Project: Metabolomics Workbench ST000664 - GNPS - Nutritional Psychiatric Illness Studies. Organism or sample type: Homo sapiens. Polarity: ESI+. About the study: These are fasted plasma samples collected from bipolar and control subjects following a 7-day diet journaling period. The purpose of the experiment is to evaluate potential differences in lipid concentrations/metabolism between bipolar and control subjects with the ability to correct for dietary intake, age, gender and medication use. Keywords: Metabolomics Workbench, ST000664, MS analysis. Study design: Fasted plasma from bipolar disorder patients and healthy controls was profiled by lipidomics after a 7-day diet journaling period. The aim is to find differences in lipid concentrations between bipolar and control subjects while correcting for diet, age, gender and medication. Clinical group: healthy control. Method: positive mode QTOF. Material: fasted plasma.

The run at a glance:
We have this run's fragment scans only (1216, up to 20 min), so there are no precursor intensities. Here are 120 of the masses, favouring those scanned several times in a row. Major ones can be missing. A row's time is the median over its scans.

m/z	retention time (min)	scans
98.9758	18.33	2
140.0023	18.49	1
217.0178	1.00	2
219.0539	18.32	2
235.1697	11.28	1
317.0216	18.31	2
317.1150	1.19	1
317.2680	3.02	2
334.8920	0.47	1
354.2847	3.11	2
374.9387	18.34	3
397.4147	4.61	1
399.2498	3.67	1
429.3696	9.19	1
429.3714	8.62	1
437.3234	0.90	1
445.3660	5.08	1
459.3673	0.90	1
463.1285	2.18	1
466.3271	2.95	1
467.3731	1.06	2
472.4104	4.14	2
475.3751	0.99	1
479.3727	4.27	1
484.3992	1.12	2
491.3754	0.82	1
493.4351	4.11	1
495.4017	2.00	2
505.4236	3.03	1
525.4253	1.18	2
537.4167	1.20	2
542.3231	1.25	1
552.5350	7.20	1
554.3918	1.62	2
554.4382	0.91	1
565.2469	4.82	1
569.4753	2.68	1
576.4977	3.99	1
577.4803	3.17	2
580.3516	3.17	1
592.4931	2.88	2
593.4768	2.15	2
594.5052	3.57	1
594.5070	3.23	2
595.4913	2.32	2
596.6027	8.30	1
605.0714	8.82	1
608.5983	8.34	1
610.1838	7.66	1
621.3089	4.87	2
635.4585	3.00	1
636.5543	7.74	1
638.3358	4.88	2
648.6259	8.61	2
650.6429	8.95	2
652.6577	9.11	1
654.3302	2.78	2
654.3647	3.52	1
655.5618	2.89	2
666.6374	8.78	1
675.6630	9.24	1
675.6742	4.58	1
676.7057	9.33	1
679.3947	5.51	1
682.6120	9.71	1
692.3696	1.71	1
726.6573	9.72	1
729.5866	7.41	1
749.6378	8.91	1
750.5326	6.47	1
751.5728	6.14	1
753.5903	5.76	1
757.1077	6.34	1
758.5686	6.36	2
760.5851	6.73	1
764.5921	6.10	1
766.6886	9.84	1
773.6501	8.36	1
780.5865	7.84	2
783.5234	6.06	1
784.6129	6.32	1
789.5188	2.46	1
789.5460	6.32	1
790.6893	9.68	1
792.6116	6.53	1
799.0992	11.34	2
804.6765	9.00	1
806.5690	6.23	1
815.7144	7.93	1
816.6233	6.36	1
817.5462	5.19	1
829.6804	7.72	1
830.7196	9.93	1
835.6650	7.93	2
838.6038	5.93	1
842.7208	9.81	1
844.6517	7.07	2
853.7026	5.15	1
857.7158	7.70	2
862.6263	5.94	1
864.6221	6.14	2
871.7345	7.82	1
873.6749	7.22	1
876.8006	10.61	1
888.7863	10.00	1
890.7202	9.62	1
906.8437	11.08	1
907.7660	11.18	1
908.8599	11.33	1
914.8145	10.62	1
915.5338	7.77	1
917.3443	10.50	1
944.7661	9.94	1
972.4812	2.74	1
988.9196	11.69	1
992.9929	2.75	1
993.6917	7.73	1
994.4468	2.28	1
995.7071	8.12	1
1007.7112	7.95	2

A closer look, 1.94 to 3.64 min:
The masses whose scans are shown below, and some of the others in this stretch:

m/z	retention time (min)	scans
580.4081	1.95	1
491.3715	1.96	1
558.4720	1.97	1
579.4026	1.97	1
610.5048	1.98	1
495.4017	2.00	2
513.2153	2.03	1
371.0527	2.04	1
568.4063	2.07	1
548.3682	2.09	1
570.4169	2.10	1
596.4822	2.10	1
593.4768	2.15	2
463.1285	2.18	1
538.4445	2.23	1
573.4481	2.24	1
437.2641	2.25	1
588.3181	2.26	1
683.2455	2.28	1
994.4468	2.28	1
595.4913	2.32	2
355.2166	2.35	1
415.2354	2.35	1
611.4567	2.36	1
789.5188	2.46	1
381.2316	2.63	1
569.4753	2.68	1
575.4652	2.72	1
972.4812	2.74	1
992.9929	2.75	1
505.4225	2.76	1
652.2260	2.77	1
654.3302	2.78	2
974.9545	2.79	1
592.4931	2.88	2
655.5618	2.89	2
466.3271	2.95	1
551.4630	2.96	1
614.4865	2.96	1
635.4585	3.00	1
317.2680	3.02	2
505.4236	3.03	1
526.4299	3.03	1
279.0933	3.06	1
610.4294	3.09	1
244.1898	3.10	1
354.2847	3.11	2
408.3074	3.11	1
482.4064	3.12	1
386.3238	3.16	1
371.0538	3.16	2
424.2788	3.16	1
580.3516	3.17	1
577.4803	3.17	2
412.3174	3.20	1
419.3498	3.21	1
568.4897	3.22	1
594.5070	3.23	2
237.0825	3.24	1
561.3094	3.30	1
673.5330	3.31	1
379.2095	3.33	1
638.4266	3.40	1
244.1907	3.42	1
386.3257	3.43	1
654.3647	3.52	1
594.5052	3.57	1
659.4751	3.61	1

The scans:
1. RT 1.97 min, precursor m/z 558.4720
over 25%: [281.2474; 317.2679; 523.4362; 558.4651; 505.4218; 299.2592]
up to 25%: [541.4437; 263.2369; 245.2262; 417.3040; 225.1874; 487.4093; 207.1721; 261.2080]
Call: Best ion formula, uncertain: C32H64NO6+. Estimated probability 0.89.
Assigned peaks: 245.2262: C18H29+; 261.2080: C14H29O4+; 263.2369: C18H31O+; 281.2474: C18H33O2+; 299.2592: C18H35O3+; 317.2679: C18H37O4+; 523.4362: C32H59O5+ (H2O + NH3 lost); 541.4437: C32H61O6+ (NH3 lost)

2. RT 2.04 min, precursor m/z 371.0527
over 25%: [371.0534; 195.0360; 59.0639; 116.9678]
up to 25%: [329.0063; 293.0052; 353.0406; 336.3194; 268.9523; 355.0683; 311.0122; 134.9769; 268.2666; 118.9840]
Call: Likely metal adduct ion. A better scan would help confirm this. Estimated probability 0.75.

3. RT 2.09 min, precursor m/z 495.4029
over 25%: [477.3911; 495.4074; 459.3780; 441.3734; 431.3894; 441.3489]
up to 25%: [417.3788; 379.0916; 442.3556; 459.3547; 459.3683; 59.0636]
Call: Best ion formula, uncertain: C30H55O5+. A better scan would help confirm this. Estimated probability 0.76.
Assigned peaks: 431.3894: C29H51O2+ (CH2O2 + H2O lost); 441.3734: C30H49O2+ (3 H2O lost); 477.3911: C30H53O4+ (H2O lost); 495.4074: C30H55O5+ precursor

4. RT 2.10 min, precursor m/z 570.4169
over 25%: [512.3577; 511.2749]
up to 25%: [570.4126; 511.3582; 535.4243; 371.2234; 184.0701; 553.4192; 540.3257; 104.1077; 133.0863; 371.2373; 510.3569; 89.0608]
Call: Best ion formula, uncertain: C28H60NO10+. This spectrum alone may not be enough to confirm it. Estimated probability 0.62.
Structure candidates for C28H56O10 [M+NH4]+, most likely first: CCCCCCCCCCCC(=O)OCCOCCOCCOCCOCCOCCOCCOCCO (0.37); not listed (0.63)
Assigned peaks: 89.0608: C4H9O2+; 133.0863: C6H13O3+

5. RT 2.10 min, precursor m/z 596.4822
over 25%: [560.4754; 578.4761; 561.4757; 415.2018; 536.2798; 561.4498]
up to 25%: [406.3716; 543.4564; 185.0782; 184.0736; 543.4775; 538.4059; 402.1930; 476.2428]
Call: Precursor loses H2O to 578.4761, H2O + NH3 to 561.4498.

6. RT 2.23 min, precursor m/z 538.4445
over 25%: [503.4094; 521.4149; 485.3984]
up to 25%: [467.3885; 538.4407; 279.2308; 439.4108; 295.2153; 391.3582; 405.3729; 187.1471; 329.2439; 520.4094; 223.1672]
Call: C32H60NO5+; most likely C32H56O5 as [M+NH4]+. No structure assigned. Estimated probability 0.94.
Assigned peaks: 187.1471: C14H19+; 279.2308: C18H31O2+; 391.3582: C26H47O2+ (C6H13NO3 lost); 405.3729: C27H49O2+ (C5H11NO3 lost); 467.3885: C32H51O2+; 485.3984: C32H53O3+ (2 H2O + NH3 lost); 503.4094: C32H55O4+ (H2O + NH3 lost)

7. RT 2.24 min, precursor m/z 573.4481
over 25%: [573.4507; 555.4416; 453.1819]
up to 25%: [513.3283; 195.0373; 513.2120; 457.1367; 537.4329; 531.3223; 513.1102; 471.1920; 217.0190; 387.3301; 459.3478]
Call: Best ion formula, uncertain: C36H61O5+.

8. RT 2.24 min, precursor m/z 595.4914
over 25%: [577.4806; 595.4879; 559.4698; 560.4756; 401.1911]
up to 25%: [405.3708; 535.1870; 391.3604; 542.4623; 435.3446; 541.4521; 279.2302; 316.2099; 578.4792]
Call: C36H67O6+; most likely C36H66O6 as [M+H]+. No structure assigned. A better scan would help confirm this. Estimated probability 0.81.
Structure candidates for C36H66O6 [M+H]+, most likely first: CCCCCCC(O)CC=CCCCCCCC(C(=O)O)C(=CCC(O)CCCCCC)CCCCCCCC(=O)O (0.04); CCCCCCC(O)CC=CCCCCCCC(C(=O)O)C(=CCCCCCCCCO)CCCCCCCC(=O)O (0.03); not listed (0.93)
Assigned peaks: 391.3604: C26H47O2+; 405.3708: C27H49O2+ (C9H18O4 lost); 435.3446: C27H47O4+ (C9H20O2 lost); 559.4698: C36H63O4+ (2 H2O lost); 577.4806: C36H65O5+ (H2O lost); 595.4879: C36H67O6+ precursor

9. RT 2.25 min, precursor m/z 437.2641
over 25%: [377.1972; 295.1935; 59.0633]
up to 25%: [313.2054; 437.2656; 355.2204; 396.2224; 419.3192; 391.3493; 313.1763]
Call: Candidate ion formulas, none certain: C23H37N2O6+, score 0.08.

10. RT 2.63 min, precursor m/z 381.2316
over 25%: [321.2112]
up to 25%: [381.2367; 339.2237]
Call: Precursor loses C2H2O to 339.2237, C2H4O2 to 321.2112.

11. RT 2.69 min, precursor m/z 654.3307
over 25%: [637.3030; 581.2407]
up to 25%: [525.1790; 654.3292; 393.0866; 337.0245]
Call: [M+NH4]+ of C33H50O8P2; best candidate, uncertain: CC(C)(C)c1ccc(OP2(=O)OCC3(CO2)COP(=O)(Oc2ccc(C(C)(C)C)cc2C(C)(C)C)OC3)c(C(C)(C)C)c1. Estimated probability 0.63.
Structure candidates for C33H50O8P2 [M+NH4]+, most likely first: CC(C)(C)c1ccc(OP2(=O)OCC3(CO2)COP(=O)(Oc2ccc(C(C)(C)C)cc2C(C)(C)C)OC3)c(C(C)(C)C)c1 (0.63); not listed (0.37)
Assigned peaks: 393.0866: C15H23O8P2+; 525.1790: C25H35O8P2+ (C8H19N lost); 581.2407: C29H43O8P2+ (C4H11N lost); 637.3030: C33H51O8P2+ (NH3 lost); 654.3292: C33H54NO8P2+ precursor

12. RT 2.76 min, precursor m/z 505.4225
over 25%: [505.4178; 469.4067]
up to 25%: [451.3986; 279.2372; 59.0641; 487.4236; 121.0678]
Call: Candidate ion formulas, none certain: C32H57O4+, score 0.12.

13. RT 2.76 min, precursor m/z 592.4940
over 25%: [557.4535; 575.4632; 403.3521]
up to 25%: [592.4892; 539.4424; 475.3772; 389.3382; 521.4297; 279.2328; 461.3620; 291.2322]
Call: Best ion formula, uncertain: C36H66NO5+. Another ion of the same compound would help confirm this.

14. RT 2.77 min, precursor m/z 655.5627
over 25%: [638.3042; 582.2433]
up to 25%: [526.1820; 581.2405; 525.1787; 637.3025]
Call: Best ion formula, uncertain: C38H75N2O6+. Another ion of the same compound would help confirm this. Some main peaks are unassigned, so the spectrum may be mixed.

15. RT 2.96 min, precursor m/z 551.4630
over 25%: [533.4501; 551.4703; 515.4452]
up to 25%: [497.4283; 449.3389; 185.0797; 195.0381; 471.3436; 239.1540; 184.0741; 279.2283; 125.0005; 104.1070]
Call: Precursor loses 2 H2O to 515.4452. Candidate ion formulas, none certain: C29H63N2O7+, score 0.12.

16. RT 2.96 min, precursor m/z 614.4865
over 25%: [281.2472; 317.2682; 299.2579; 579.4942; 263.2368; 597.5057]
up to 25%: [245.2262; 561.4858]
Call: Candidate ion formulas, none certain: C37H64N3O4+, score 0.13.

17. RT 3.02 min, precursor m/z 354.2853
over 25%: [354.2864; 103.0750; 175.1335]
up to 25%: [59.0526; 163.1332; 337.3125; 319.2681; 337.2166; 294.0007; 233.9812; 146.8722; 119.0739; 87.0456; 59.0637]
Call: C17H40NO6+; most likely C17H36O6 as [M+NH4]+. No structure assigned. A better scan would help confirm this. Estimated probability 0.78.
Structure candidates for C17H36O6 [M+NH4]+, most likely first: CCCCOCCOCCOCOCCOCCOCCCC (0.13); not listed (0.87)
Assigned peaks: 103.0750: C5H11O2+; 163.1332: C8H19O3+ (C9H21NO3 lost); 175.1335: C9H19O3+; 354.2864: C17H40NO6+ precursor

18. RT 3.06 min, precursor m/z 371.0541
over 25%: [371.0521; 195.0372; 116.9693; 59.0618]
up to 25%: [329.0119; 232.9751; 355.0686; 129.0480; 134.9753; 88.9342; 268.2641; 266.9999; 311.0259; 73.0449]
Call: Likely metal adduct ion. A better scan would help confirm this. Estimated probability 0.71.

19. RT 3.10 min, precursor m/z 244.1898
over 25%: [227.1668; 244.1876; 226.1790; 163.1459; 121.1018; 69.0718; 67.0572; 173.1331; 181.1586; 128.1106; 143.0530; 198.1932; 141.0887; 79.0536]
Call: No annotation.

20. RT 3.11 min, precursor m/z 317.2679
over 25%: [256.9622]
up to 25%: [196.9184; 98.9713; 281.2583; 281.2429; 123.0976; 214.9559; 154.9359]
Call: Best ion formula, uncertain: C18H37O4+. A better scan would help confirm this. Some main peaks are unassigned, so the spectrum may be mixed.

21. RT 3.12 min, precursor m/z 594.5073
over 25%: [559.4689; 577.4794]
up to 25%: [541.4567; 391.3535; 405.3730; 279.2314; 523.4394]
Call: C36H68NO5+; most likely C36H64O5 as [M+NH4]+. No structure assigned. Estimated probability 0.87.
Assigned peaks: 279.2314: C18H31O2+; 405.3730: C27H49O2+ (C9H19NO3 lost); 559.4689: C36H63O4+ (H2O + NH3 lost); 577.4794: C36H65O5+ (NH3 lost)

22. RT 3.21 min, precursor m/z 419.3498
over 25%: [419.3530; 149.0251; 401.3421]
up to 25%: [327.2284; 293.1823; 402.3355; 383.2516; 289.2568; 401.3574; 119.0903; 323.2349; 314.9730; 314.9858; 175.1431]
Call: C27H47O3+; most likely C27H46O3 as [M+H]+. No structure assigned.

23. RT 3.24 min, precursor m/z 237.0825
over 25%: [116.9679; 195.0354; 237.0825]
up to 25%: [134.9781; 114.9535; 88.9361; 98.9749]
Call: Likely inorganic or metal-containing ion. Estimated probability 0.93.

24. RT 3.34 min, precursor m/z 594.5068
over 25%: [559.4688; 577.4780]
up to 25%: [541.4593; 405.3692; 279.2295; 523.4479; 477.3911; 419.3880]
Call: Best ion formula, uncertain: C36H68NO5+. Another ion of the same compound would help confirm this.

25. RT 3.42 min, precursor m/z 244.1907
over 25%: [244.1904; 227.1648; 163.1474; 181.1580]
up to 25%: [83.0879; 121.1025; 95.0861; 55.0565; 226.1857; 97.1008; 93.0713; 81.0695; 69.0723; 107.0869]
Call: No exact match. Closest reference: Brassylic acid, O=C(O)CCCCCCCCCCCC(=O)O ([M+H]+ 245.1747), shifted by -0.9840 (+HN -O). Formula C13H25NO3, [M+H]+. Treat the relationship as a lead only.
Assigned peaks: 81.0695: C6H9+ (C7H17NO3 lost); 93.0713: C7H9+; 95.0861: C7H11+ (C6H15NO3 lost); 97.1008: C7H13+ (C6H13NO3 lost); 107.0869: C8H11+; 121.1025: C9H13+; 163.1474: C12H19+; 181.1580: C12H21O+ (CH5NO2 lost); 227.1648: C13H23O3+ (NH3 lost); 244.1904: C13H26NO3+ precursor

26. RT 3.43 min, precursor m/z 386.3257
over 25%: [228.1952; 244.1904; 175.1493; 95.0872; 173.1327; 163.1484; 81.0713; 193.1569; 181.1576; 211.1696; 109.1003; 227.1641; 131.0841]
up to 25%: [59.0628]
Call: Candidate ion formulas, none certain: C22H44NO4+, score 0.63. If right, neutral C22H43NO4, [M+H]+. Assuming C22H44NO4+: fragments: 244.1904 C13H26NO3+, 228.1952 C13H26NO2+, 227.1641 C13H23O3+, 211.1696 C13H23O2+, 175.1493 C13H19+, 173.1327 C13H17+, 163.1484 C12H19+, 109.1003 C8H13+.

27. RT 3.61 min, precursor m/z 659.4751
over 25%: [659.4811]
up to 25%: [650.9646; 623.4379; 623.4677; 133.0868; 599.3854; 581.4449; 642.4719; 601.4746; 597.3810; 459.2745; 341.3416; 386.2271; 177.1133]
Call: Fragments with one fitting formula: 133.0868 C6H13O3+. Commonly read as 133.0868 (polyethylene glycol unit), though other structures fit.

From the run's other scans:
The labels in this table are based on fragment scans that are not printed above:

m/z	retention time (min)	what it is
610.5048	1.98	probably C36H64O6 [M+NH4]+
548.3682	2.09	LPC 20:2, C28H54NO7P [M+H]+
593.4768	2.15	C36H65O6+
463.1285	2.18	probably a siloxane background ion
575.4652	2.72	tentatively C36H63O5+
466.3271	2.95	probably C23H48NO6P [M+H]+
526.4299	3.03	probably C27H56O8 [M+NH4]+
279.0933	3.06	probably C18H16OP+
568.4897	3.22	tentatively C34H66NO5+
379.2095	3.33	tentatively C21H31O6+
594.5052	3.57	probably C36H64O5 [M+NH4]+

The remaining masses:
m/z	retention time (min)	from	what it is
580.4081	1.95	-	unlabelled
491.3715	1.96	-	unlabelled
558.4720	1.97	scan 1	tentatively C32H64NO6+
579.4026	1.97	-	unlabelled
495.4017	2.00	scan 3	tentatively C30H55O5+
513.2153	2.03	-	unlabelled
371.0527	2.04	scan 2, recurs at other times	probably a metal adduct ion (perhaps background, or a peak's tail)
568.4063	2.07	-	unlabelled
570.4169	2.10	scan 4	tentatively C28H60NO10+
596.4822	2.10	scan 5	unlabelled
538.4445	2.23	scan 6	probably C32H56O5 [M+NH4]+
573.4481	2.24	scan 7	tentatively C36H61O5+
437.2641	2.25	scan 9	unlabelled
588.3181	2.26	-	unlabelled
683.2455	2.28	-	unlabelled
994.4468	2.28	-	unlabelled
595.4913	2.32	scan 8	probably C36H66O6 [M+H]+
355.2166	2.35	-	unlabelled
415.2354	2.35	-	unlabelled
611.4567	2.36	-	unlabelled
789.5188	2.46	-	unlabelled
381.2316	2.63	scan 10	unlabelled
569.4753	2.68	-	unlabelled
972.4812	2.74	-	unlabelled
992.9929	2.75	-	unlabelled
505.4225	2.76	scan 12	unlabelled
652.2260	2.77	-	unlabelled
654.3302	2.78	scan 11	tentatively CC(C)(C)c1ccc(OP2(=O)OCC3(CO2)COP(=O)(Oc2ccc(C(C)(C)C)cc2C(C)(C)C)OC3)c(C(C)(C)C)c1, C33H50O8P2 [M+NH4]+, usually a lab contaminant
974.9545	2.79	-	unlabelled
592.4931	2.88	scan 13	tentatively C36H66NO5+
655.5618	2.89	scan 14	tentatively C38H75N2O6+ (the spectrum may be mixed)
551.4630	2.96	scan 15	unlabelled
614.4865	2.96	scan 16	unlabelled
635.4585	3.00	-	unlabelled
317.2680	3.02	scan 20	tentatively C18H37O4+ (the spectrum may be mixed)
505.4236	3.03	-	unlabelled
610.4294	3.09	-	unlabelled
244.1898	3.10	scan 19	unlabelled
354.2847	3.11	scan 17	probably C17H36O6 [M+NH4]+
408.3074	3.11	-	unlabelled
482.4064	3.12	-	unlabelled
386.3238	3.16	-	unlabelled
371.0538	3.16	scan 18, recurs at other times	probably a metal adduct ion (perhaps background, or a peak's tail)
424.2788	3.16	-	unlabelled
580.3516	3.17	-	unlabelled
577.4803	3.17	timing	probably [M+H]+ of the molecule that gives 594.5070 (C36H64O5)
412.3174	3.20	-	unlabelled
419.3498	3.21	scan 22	probably C27H46O3 [M+H]+
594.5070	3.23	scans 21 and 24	probably C36H64O5 [M+NH4]+
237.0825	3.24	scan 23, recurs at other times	probably an inorganic or metal-containing ion (perhaps background, or a peak's tail)
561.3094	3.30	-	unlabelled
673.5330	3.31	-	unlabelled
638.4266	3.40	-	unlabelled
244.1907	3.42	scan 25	probably C13H25NO3 [M+H]+
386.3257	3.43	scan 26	unlabelled
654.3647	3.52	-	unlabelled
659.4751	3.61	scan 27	unlabelled

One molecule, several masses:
- At 3.23 min, 2 masses probably come from one molecule, C36H64O5: 594.5070 [M+NH4]+ and 577.4803 [M+H]+.